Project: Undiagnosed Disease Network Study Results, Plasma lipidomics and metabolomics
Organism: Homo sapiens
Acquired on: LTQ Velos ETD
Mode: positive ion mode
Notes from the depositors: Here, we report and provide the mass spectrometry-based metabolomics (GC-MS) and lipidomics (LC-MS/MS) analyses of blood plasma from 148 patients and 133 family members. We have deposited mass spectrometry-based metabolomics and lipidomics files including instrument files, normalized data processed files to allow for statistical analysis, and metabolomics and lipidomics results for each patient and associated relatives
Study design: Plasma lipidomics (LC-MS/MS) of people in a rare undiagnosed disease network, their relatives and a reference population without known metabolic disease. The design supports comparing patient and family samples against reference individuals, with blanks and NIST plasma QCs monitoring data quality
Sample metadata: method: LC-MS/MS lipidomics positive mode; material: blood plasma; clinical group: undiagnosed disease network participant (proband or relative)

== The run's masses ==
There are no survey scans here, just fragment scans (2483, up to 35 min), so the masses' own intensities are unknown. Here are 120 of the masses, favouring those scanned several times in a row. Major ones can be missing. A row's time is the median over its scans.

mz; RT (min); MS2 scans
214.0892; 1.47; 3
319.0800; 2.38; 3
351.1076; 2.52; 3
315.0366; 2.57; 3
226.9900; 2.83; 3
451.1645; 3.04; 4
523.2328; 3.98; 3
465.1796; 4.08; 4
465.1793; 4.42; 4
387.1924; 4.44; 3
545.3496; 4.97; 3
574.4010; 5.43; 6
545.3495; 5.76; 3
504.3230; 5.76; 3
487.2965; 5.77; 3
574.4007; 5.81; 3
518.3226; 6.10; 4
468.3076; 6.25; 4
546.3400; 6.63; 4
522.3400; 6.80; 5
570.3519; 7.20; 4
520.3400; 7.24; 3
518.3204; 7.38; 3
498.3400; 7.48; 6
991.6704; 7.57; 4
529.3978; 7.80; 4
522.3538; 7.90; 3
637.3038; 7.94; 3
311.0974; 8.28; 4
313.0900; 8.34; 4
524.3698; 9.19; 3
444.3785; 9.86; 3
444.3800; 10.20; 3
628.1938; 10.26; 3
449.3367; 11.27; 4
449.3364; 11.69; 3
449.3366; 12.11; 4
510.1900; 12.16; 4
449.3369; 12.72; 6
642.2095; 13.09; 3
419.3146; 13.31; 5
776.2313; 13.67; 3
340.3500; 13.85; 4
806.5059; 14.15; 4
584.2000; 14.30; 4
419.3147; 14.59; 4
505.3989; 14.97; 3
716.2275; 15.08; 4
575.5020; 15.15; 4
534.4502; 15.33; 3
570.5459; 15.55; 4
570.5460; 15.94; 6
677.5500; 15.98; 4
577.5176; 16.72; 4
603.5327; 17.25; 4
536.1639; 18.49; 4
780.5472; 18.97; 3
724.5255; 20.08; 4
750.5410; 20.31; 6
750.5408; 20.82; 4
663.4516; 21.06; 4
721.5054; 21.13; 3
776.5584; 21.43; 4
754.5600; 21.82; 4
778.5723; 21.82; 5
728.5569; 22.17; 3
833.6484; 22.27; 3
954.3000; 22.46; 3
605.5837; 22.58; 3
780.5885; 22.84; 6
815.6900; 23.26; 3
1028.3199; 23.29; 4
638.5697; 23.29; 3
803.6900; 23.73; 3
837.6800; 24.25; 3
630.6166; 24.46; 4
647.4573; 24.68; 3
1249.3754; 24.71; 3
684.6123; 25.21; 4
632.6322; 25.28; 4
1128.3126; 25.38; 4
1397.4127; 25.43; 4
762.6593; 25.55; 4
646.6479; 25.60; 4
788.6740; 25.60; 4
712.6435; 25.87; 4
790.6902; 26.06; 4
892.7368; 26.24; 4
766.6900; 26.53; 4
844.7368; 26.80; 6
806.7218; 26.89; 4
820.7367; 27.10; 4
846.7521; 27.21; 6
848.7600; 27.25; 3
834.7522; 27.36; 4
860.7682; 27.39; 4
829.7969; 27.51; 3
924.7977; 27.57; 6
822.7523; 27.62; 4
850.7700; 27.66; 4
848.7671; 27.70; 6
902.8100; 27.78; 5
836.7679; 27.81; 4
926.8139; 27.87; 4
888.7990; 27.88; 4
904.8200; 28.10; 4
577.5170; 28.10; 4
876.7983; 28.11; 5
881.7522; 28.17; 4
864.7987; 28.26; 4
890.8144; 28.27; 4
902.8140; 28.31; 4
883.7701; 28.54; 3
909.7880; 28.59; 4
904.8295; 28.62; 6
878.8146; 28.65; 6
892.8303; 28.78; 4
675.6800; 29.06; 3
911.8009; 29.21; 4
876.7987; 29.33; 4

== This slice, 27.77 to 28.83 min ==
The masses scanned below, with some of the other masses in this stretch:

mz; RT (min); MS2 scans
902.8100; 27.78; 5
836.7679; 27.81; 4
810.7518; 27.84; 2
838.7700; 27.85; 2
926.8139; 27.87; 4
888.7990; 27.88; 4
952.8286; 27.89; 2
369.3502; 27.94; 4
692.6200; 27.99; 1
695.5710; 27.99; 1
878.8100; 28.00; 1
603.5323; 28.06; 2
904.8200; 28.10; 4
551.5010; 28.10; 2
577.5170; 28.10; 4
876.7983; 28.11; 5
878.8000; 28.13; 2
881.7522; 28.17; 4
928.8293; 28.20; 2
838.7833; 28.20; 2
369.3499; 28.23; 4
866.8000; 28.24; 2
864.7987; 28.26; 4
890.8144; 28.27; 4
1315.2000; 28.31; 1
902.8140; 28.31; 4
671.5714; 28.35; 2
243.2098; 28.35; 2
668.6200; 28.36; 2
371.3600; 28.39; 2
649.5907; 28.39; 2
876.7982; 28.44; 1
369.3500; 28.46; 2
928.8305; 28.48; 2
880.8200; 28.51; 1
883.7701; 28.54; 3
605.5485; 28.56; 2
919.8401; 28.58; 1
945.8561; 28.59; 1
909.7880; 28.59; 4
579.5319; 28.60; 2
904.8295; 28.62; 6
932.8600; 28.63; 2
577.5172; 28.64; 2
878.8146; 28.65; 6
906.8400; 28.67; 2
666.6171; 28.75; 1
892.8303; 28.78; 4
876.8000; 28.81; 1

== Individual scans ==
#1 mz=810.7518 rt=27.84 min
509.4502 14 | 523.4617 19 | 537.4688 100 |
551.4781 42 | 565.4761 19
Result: Composition C50H100NO6+; not identified further. Much of the strong signal is not assigned to this ion.

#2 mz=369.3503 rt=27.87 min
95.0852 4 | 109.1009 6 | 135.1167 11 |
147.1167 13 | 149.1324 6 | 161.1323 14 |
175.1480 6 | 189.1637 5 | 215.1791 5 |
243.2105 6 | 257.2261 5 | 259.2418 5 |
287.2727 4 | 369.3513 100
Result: Composition C27H45+; not identified further.
Assigned peaks:
95.0852 = C7H11+
109.1009 = C8H13+
135.1167 = C10H15+
147.1167 = C11H15+
149.1324 = C11H17+
161.1323 = C12H17+
175.1480 = C13H19+
189.1637 = C14H21+
215.1791 = C16H23+
243.2105 = C18H27+
257.2261 = C19H29+
259.2418 = C19H31+
287.2727 = C21H35+ loss of C6H10
369.3513 = C27H45+ precursor

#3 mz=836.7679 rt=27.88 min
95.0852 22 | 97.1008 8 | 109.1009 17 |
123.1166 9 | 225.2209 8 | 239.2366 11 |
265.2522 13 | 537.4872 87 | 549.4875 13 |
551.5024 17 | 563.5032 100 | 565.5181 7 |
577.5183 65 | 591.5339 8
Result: Lipid: TG 49:1 (C52H98O6, [M+NH4]+).
Assigned peaks:
95.0852 = C7H11+
97.1008 = C7H13+
109.1009 = C8H13+
123.1166 = C9H15+
225.2209 = C15H29O+
239.2366 = C16H31O+
265.2522 = C18H33O+
537.4872 = C34H65O4+
549.4875 = C35H65O4+
551.5024 = C35H67O4+
563.5032 = C36H67O4+
565.5181 = C36H69O4+
577.5183 = C37H69O4+
591.5339 = C38H71O4+

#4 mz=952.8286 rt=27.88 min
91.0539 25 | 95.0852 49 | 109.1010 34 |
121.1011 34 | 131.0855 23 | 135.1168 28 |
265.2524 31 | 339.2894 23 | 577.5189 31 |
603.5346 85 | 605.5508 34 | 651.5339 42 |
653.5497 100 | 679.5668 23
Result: Level 3: TG 58:6 | C61H106O6 | [M+NH4]+.
Assigned peaks:
91.0539 = C7H7+
95.0852 = C7H11+
109.1010 = C8H13+
121.1011 = C9H13+
131.0855 = C10H11+
135.1168 = C10H15+
265.2524 = C18H33O+
339.2894 = C21H39O3+
577.5189 = C37H69O4+
603.5346 = C39H71O4+
605.5508 = C39H73O4+
651.5339 = C43H71O4+
653.5497 = C43H73O4+
679.5668 = C45H75O4+

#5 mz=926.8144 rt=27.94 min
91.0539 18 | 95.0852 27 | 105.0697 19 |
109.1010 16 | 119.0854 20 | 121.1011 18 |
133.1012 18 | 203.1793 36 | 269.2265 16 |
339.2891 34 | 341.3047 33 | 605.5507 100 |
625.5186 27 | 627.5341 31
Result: Lipid: TG 56:5 (C59H104O6, [M+NH4]+).
Assigned peaks:
91.0539 = C7H7+
95.0852 = C7H11+
105.0697 = C8H9+
109.1010 = C8H13+
119.0854 = C9H11+
121.1011 = C9H13+
133.1012 = C10H13+
203.1793 = C15H23+
269.2265 = C20H29+
339.2891 = C21H39O3+
341.3047 = C21H41O3+
605.5507 = C39H73O4+
625.5186 = C41H69O4+
627.5341 = C41H71O4+

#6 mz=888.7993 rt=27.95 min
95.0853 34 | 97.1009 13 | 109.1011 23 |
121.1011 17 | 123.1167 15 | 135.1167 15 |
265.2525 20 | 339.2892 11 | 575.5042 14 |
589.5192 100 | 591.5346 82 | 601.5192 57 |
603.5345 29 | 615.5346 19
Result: Lipid: TG 53:3 (C56H102O6, [M+NH4]+).
Assigned peaks:
95.0853 = C7H11+
97.1009 = C7H13+
109.1011 = C8H13+
121.1011 = C9H13+
123.1167 = C9H15+
135.1167 = C10H15+
265.2525 = C18H33O+
339.2892 = C21H39O3+
575.5042 = C37H67O4+
589.5192 = C38H69O4+
591.5346 = C38H71O4+
601.5192 = C39H69O4+
603.5345 = C39H71O4+
615.5346 = C40H71O4+

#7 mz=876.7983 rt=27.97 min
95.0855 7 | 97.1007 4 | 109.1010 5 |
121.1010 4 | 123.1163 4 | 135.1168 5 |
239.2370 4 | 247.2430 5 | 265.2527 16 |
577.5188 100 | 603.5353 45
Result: Lipid: TG 52:2 (C55H102O6, [M+NH4]+).
Assigned peaks:
95.0855 = C7H11+
97.1007 = C7H13+
109.1010 = C8H13+
121.1010 = C9H13+
135.1168 = C10H15+
265.2527 = C18H33O+
577.5188 = C37H69O4+
603.5353 = C39H71O4+

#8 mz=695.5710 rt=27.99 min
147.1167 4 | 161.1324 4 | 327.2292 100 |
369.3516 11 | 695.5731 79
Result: Probably CE 20:4, C47H76O2, as [M+Na]+.
Assigned peaks:
161.1324 = C12H17+
327.2292 = C20H32NaO2+
369.3516 = C27H45+
695.5731 = C47H76NaO2+ precursor

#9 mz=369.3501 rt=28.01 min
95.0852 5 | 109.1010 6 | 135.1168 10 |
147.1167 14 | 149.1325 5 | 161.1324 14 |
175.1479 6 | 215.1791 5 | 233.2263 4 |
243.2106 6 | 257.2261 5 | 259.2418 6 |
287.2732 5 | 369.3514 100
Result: Composition C27H45+; not identified further.
Assigned peaks:
95.0852 = C7H11+
109.1010 = C8H13+
135.1168 = C10H15+
147.1167 = C11H15+
149.1325 = C11H17+
161.1324 = C12H17+
175.1479 = C13H19+
215.1791 = C16H23+
233.2263 = C17H29+
243.2106 = C18H27+
257.2261 = C19H29+
259.2418 = C19H31+
287.2732 = C21H35+ loss of C6H10
369.3514 = C27H45+ precursor

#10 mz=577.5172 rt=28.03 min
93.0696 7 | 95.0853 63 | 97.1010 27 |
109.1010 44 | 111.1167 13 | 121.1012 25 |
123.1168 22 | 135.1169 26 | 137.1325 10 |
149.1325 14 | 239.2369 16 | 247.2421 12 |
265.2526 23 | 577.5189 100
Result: Composition C37H69O4+; not identified further.
Assigned peaks:
93.0696 = C7H9+
95.0853 = C7H11+
97.1010 = C7H13+
109.1010 = C8H13+
111.1167 = C8H15+
121.1012 = C9H13+
123.1168 = C9H15+
135.1169 = C10H15+
137.1325 = C10H17+
149.1325 = C11H17+
239.2369 = C16H31O+
247.2421 = C18H31+
265.2526 = C18H33O+
577.5189 = C37H69O4+ precursor

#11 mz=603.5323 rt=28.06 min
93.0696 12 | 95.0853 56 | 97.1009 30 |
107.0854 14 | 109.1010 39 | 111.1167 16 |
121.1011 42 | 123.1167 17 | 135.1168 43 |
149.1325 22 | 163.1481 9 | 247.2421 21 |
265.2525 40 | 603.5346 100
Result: Composition C39H71O4+; not identified further.
Assigned peaks:
93.0696 = C7H9+
95.0853 = C7H11+
97.1009 = C7H13+
107.0854 = C8H11+
109.1010 = C8H13+
111.1167 = C8H15+
121.1011 = C9H13+
123.1167 = C9H15+
135.1168 = C10H15+
149.1325 = C11H17+
163.1481 = C12H19+
247.2421 = C18H31+
265.2525 = C18H33O+
603.5346 = C39H71O4+ precursor

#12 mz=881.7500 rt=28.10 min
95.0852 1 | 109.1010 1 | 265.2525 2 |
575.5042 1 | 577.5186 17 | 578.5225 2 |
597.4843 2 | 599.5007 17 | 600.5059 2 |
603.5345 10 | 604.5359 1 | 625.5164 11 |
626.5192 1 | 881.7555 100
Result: Comes out with scan 7, and the two masses fit one molecule, C55H102O6, as [M+NH4]+ there and [M+Na]+ here. So this ion is probably C55H102NaO6+.
Assigned peaks:
95.0852 = C7H11+
109.1010 = C8H13+
265.2525 = C18H33O+
575.5042 = C37H67O4+
577.5186 = C37H69O4+
597.4843 = C37H66NaO4+
599.5007 = C37H68NaO4+
603.5345 = C39H71O4+
625.5164 = C39H70NaO4+
881.7555 = C55H102NaO6+ precursor

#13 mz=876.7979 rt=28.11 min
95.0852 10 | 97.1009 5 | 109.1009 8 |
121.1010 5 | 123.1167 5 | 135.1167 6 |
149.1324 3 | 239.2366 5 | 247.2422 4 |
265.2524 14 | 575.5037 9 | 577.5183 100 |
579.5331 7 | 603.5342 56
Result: triacylglycerol; TG 52:2; C55H102O6; [M+NH4]+.
Assigned peaks:
95.0852 = C7H11+
97.1009 = C7H13+
109.1009 = C8H13+
121.1010 = C9H13+
123.1167 = C9H15+
135.1167 = C10H15+
239.2366 = C16H31O+
247.2422 = C18H31+
265.2524 = C18H33O+
575.5037 = C37H67O4+
577.5183 = C37H69O4+
579.5331 = C37H71O4+
603.5342 = C39H71O4+

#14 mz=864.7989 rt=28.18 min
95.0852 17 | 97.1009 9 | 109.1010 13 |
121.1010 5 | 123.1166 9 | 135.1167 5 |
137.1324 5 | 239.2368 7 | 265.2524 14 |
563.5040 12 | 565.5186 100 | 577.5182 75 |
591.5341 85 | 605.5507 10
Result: triacylglycerol; TG 51:1; C54H102O6; [M+NH4]+.
Assigned peaks:
95.0852 = C7H11+
97.1009 = C7H13+
109.1010 = C8H13+
121.1010 = C9H13+
123.1166 = C9H15+
135.1167 = C10H15+
137.1324 = C10H17+
239.2368 = C16H31O+
265.2524 = C18H33O+
563.5040 = C36H67O4+
565.5186 = C36H69O4+
577.5182 = C37H69O4+
591.5341 = C38H71O4+
605.5507 = C39H73O4+

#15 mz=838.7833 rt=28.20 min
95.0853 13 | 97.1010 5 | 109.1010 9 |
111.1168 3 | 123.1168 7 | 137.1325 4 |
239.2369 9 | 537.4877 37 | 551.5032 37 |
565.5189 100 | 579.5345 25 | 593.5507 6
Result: Level 3: TG 49:0 | C52H100O6 | [M+NH4]+.
Assigned peaks:
95.0853 = C7H11+
97.1010 = C7H13+
109.1010 = C8H13+
123.1168 = C9H15+
137.1325 = C10H17+
239.2369 = C16H31O+
537.4877 = C34H65O4+
551.5032 = C35H67O4+
565.5189 = C36H69O4+
579.5345 = C37H71O4+
593.5507 = C38H73O4+

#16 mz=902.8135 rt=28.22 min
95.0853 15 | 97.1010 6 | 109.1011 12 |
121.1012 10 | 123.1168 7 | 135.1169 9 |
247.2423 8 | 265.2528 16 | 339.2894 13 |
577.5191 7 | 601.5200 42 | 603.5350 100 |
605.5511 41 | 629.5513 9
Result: Level 3: TG 54:3 | C57H104O6 | [M+NH4]+.
Assigned peaks:
95.0853 = C7H11+
97.1010 = C7H13+
109.1011 = C8H13+
121.1012 = C9H13+
123.1168 = C9H15+
135.1169 = C10H15+
247.2423 = C18H31+
265.2528 = C18H33O+
339.2894 = C21H39O3+
577.5191 = C37H69O4+
601.5200 = C39H69O4+
603.5350 = C39H71O4+
605.5511 = C39H73O4+
629.5513 = C41H73O4+

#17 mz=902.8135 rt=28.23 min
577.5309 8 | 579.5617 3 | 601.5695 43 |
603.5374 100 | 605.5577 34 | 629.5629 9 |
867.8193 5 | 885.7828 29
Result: Level 3: TG 54:3 | C57H104O6 | [M+NH4]+.

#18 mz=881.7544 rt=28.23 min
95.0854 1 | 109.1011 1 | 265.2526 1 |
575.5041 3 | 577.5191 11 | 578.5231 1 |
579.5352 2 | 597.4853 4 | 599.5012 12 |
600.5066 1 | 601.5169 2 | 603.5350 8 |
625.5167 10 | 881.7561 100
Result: This mass peaks at the same time as that of scan 7, and together they fit one molecule, C55H102O6, as [M+NH4]+ there and [M+Na]+ here. That would make the ion C55H102NaO6+.
Assigned peaks:
95.0854 = C7H11+
109.1011 = C8H13+
265.2526 = C18H33O+
575.5041 = C37H67O4+
577.5191 = C37H69O4+
579.5352 = C37H71O4+
597.4853 = C37H66NaO4+
603.5350 = C39H71O4+
625.5167 = C39H70NaO4+
881.7561 = C55H102NaO6+ precursor

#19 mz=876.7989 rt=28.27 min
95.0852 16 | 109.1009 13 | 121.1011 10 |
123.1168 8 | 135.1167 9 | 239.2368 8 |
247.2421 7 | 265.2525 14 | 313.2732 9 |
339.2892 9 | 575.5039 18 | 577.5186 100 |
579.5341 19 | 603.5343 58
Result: Lipid: TG 52:2 (C55H102O6, [M+NH4]+).
Assigned peaks:
95.0852 = C7H11+
109.1009 = C8H13+
121.1011 = C9H13+
123.1168 = C9H15+
135.1167 = C10H15+
239.2368 = C16H31O+
247.2421 = C18H31+
265.2525 = C18H33O+
313.2732 = C19H37O3+
339.2892 = C21H39O3+
575.5039 = C37H67O4+
577.5186 = C37H69O4+
579.5341 = C37H71O4+
603.5343 = C39H71O4+

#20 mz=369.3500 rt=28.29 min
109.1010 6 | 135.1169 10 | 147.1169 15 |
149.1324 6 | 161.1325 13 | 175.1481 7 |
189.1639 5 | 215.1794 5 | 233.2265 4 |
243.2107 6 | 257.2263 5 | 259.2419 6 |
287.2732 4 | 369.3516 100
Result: Composition C27H45+; not identified further.
Assigned peaks:
109.1010 = C8H13+
135.1169 = C10H15+
147.1169 = C11H15+
149.1324 = C11H17+
161.1325 = C12H17+
175.1481 = C13H19+
189.1639 = C14H21+
215.1794 = C16H23+
233.2265 = C17H29+
243.2107 = C18H27+
257.2263 = C19H29+
259.2419 = C19H31+
287.2732 = C21H35+ loss of C6H10
369.3516 = C27H45+ precursor

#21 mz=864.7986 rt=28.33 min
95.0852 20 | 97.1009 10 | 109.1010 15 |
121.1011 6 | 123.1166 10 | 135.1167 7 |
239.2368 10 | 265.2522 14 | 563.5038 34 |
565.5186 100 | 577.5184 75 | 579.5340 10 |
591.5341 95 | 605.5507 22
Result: Level 3: TG 51:1 | C54H102O6 | [M+NH4]+.
Assigned peaks:
95.0852 = C7H11+
97.1009 = C7H13+
109.1010 = C8H13+
121.1011 = C9H13+
123.1166 = C9H15+
135.1167 = C10H15+
239.2368 = C16H31O+
265.2522 = C18H33O+
563.5038 = C36H67O4+
565.5186 = C36H69O4+
577.5184 = C37H69O4+
579.5340 = C37H71O4+
591.5341 = C38H71O4+
605.5507 = C39H73O4+

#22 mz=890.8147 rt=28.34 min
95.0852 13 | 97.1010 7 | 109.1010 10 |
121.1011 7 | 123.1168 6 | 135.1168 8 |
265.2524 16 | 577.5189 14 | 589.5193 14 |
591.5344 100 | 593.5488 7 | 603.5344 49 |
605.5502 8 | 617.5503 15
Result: triacylglycerol; TG 53:2; C56H104O6; [M+NH4]+.
Assigned peaks:
95.0852 = C7H11+
97.1010 = C7H13+
109.1010 = C8H13+
121.1011 = C9H13+
123.1168 = C9H15+
135.1168 = C10H15+
265.2524 = C18H33O+
577.5189 = C37H69O4+
589.5193 = C38H69O4+
591.5344 = C38H71O4+
593.5488 = C38H73O4+
603.5344 = C39H71O4+
605.5502 = C39H73O4+
617.5503 = C40H73O4+

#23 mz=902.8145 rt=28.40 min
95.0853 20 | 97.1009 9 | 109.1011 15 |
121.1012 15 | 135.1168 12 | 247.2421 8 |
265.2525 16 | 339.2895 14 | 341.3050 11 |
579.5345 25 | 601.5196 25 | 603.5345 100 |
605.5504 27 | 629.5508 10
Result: Lipid: TG 54:3 (C57H104O6, [M+NH4]+). Only the total of carbons and double bonds is known.
Assigned peaks:
95.0853 = C7H11+
97.1009 = C7H13+
109.1011 = C8H13+
121.1012 = C9H13+
135.1168 = C10H15+
247.2421 = C18H31+
265.2525 = C18H33O+
339.2895 = C21H39O3+
341.3050 = C21H41O3+
579.5345 = C37H71O4+
601.5196 = C39H69O4+
603.5345 = C39H71O4+
605.5504 = C39H73O4+
629.5508 = C41H73O4+

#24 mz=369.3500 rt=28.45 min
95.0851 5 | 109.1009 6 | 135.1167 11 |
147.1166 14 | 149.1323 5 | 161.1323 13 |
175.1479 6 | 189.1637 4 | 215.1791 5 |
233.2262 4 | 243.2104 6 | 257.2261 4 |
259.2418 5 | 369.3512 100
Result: Composition C27H45+; not identified further.
Assigned peaks:
95.0851 = C7H11+
109.1009 = C8H13+
135.1167 = C10H15+
147.1166 = C11H15+
149.1323 = C11H17+
161.1323 = C12H17+
175.1479 = C13H19+
189.1637 = C14H21+
215.1791 = C16H23+
233.2262 = C17H29+
243.2104 = C18H27+
257.2261 = C19H29+
259.2418 = C19H31+
369.3512 = C27H45+ precursor

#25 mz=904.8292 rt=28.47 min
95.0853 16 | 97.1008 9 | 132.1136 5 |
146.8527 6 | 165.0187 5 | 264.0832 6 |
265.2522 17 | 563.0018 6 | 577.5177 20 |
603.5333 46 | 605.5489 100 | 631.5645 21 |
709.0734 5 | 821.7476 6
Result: Lipid: TG 54:2 (C57H106O6, [M+NH4]+).
Assigned peaks:
95.0853 = C7H11+
97.1008 = C7H13+
165.0187 = C8H5O4+
265.2522 = C18H33O+
577.5177 = C37H69O4+
603.5333 = C39H71O4+
605.5489 = C39H73O4+
631.5645 = C41H75O4+

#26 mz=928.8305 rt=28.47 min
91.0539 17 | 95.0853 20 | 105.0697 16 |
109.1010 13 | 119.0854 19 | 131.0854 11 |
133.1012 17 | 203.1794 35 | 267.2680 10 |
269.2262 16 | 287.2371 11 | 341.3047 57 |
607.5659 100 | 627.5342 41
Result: Lipid: TG 56:4 (C59H106O6, [M+NH4]+). Only the total of carbons and double bonds is known.
Assigned peaks:
91.0539 = C7H7+
95.0853 = C7H11+
105.0697 = C8H9+
109.1010 = C8H13+
119.0854 = C9H11+
131.0854 = C10H11+
133.1012 = C10H13+
203.1794 = C15H23+
267.2680 = C18H35O+
269.2262 = C20H29+
287.2371 = C20H31O+
341.3047 = C21H41O3+
607.5659 = C39H75O4+
627.5342 = C41H71O4+

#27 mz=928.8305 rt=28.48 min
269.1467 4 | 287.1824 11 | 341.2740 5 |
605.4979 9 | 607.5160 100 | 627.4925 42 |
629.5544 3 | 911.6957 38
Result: Ion formula probably C59H110NO6+.
Assigned peaks:
607.5160 = C37H69NO5+•

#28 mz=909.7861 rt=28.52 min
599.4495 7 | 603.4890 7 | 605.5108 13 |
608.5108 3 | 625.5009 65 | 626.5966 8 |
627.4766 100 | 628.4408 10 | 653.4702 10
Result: Elutes with scan 25, and the two masses fit one molecule, C57H106O6, as [M+NH4]+ there and [M+Na]+ here. The ion is then C57H106NaO6+.

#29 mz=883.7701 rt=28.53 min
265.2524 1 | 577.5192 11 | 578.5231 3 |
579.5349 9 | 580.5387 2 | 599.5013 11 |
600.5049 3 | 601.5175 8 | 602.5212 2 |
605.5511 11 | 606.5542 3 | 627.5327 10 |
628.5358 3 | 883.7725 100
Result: Ion C55H104NaO6+, likely [M+Na]+ of C55H104O6; structure open. Class: Glycerolipids.
Assigned peaks:
265.2524 = C18H33O+
577.5192 = C37H69O4+
579.5349 = C37H71O4+
599.5013 = C37H68NaO4+
605.5511 = C39H73O4+
627.5327 = C39H72NaO4+
883.7725 = C55H104NaO6+ precursor

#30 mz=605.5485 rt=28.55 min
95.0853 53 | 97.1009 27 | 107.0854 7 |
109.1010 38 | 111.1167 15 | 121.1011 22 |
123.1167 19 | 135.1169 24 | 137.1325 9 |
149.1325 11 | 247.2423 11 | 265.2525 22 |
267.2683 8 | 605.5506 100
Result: Composition C39H73O4+; not identified further.
Assigned peaks:
95.0853 = C7H11+
97.1009 = C7H13+
107.0854 = C8H11+
109.1010 = C8H13+
111.1167 = C8H15+
121.1011 = C9H13+
123.1167 = C9H15+
135.1169 = C10H15+
137.1325 = C10H17+
149.1325 = C11H17+
247.2423 = C18H31+
265.2525 = C18H33O+
267.2683 = C18H35O+
605.5506 = C39H73O4+ precursor

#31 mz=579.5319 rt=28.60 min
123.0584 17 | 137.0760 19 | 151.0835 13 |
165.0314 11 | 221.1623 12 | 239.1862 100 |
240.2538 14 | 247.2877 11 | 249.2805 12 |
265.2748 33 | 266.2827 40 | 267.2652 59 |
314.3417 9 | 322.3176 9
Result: Composition C37H71O4+; not identified further. A better scan would help confirm this.

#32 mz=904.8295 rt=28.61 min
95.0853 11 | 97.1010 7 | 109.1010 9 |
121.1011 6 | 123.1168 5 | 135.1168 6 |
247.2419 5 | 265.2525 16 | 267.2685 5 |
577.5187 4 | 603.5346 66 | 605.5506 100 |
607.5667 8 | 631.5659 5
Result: triacylglycerol; TG 54:2; C57H106O6; [M+NH4]+.
Assigned peaks:
95.0853 = C7H11+
97.1010 = C7H13+
109.1010 = C8H13+
121.1011 = C9H13+
123.1168 = C9H15+
135.1168 = C10H15+
247.2419 = C18H31+
265.2525 = C18H33O+
267.2685 = C18H35O+
603.5346 = C39H71O4+
605.5506 = C39H73O4+
607.5667 = C39H75O4+
631.5659 = C41H75O4+

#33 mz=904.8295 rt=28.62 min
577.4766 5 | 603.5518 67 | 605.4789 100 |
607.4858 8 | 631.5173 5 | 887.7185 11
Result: Ion formula probably C57H110NO6+. A better scan would help confirm this. Much of the strong signal is not assigned to this ion.

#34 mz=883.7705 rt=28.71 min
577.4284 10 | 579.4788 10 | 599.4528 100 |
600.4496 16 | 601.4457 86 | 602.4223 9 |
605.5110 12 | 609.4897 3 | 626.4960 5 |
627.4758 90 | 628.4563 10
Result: Ion formula probably C55H104NaO6+. A better scan would help confirm this.

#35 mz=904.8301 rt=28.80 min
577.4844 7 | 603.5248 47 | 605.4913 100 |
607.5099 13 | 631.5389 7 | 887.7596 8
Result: Composition C57H110NO6+; not identified further. A better scan would help confirm this. Much of the strong signal is not assigned to this ion.

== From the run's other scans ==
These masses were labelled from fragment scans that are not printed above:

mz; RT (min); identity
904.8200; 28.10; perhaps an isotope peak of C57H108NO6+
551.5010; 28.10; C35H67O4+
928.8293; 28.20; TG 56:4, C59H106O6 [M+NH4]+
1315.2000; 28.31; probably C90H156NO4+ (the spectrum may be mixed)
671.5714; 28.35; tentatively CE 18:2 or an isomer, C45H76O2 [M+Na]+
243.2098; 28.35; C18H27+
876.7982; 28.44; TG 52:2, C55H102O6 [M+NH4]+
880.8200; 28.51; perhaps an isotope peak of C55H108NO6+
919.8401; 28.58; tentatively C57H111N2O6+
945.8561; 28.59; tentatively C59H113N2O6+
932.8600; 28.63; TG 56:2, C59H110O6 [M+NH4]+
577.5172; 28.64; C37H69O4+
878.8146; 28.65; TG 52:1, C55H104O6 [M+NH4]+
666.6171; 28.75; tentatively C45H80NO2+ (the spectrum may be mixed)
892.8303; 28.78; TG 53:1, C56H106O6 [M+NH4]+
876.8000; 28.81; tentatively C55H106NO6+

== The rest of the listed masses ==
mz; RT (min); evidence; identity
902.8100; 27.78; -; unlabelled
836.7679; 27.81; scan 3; TG 49:1, C52H98O6 [M+NH4]+
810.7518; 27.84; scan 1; probably C50H100NO6+ (the spectrum may be mixed)
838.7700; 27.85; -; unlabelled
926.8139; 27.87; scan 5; TG 56:5, C59H104O6 [M+NH4]+
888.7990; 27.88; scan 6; TG 53:3, C56H102O6 [M+NH4]+
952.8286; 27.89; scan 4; TG 58:6, C61H106O6 [M+NH4]+
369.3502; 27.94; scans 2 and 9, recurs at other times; C27H45+ (perhaps background, or a peak's tail)
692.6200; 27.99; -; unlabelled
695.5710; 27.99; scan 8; likely CE 20:4, C47H76O2 [M+Na]+
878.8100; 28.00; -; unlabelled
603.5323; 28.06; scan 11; C39H71O4+
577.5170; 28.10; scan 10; C37H69O4+
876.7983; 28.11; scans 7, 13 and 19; TG 52:2, C55H102O6 [M+NH4]+
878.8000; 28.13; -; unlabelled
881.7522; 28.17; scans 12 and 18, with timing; probably [M+Na]+ of the molecule that gives 876.7983 (TG 52:2)
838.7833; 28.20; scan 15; TG 49:0, C52H100O6 [M+NH4]+
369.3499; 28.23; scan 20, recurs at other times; C27H45+ (perhaps background, or a peak's tail)
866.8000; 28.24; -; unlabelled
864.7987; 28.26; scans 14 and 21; TG 51:1, C54H102O6 [M+NH4]+
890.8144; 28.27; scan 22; TG 53:2, C56H104O6 [M+NH4]+
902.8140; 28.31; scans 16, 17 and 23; TG 54:3, C57H104O6 [M+NH4]+
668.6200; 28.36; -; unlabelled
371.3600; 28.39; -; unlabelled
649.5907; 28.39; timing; probably [M+H]+ of the molecule that gives 671.5714 (tentatively CE 18:2 or an isomer)
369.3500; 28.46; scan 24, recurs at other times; C27H45+ (perhaps background, or a peak's tail)
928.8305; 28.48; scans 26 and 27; TG 56:4, C59H106O6 [M+NH4]+
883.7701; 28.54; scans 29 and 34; probably C55H104O6 [M+Na]+
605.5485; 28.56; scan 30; C39H73O4+
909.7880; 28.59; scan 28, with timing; probably [M+Na]+ of the molecule that gives 904.8295 (TG 54:2)
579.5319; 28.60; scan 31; probably C37H71O4+
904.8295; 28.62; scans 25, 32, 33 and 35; TG 54:2, C57H106O6 [M+NH4]+
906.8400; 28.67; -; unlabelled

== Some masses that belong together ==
- At 28.11 min, 2 masses probably come from one molecule, TG 52:2 (C55H102O6): 876.7983 [M+NH4]+ and 881.7522 [M+Na]+.
- At 28.35 min, 2 masses probably come from one molecule, tentatively CE 18:2 or an isomer (C45H76O2): 671.5714 [M+Na]+ and 649.5907 [M+H]+.
- At 28.62 min, 2 masses probably come from one molecule, TG 54:2 (C57H106O6): 904.8295 [M+NH4]+ and 909.7880 [M+Na]+.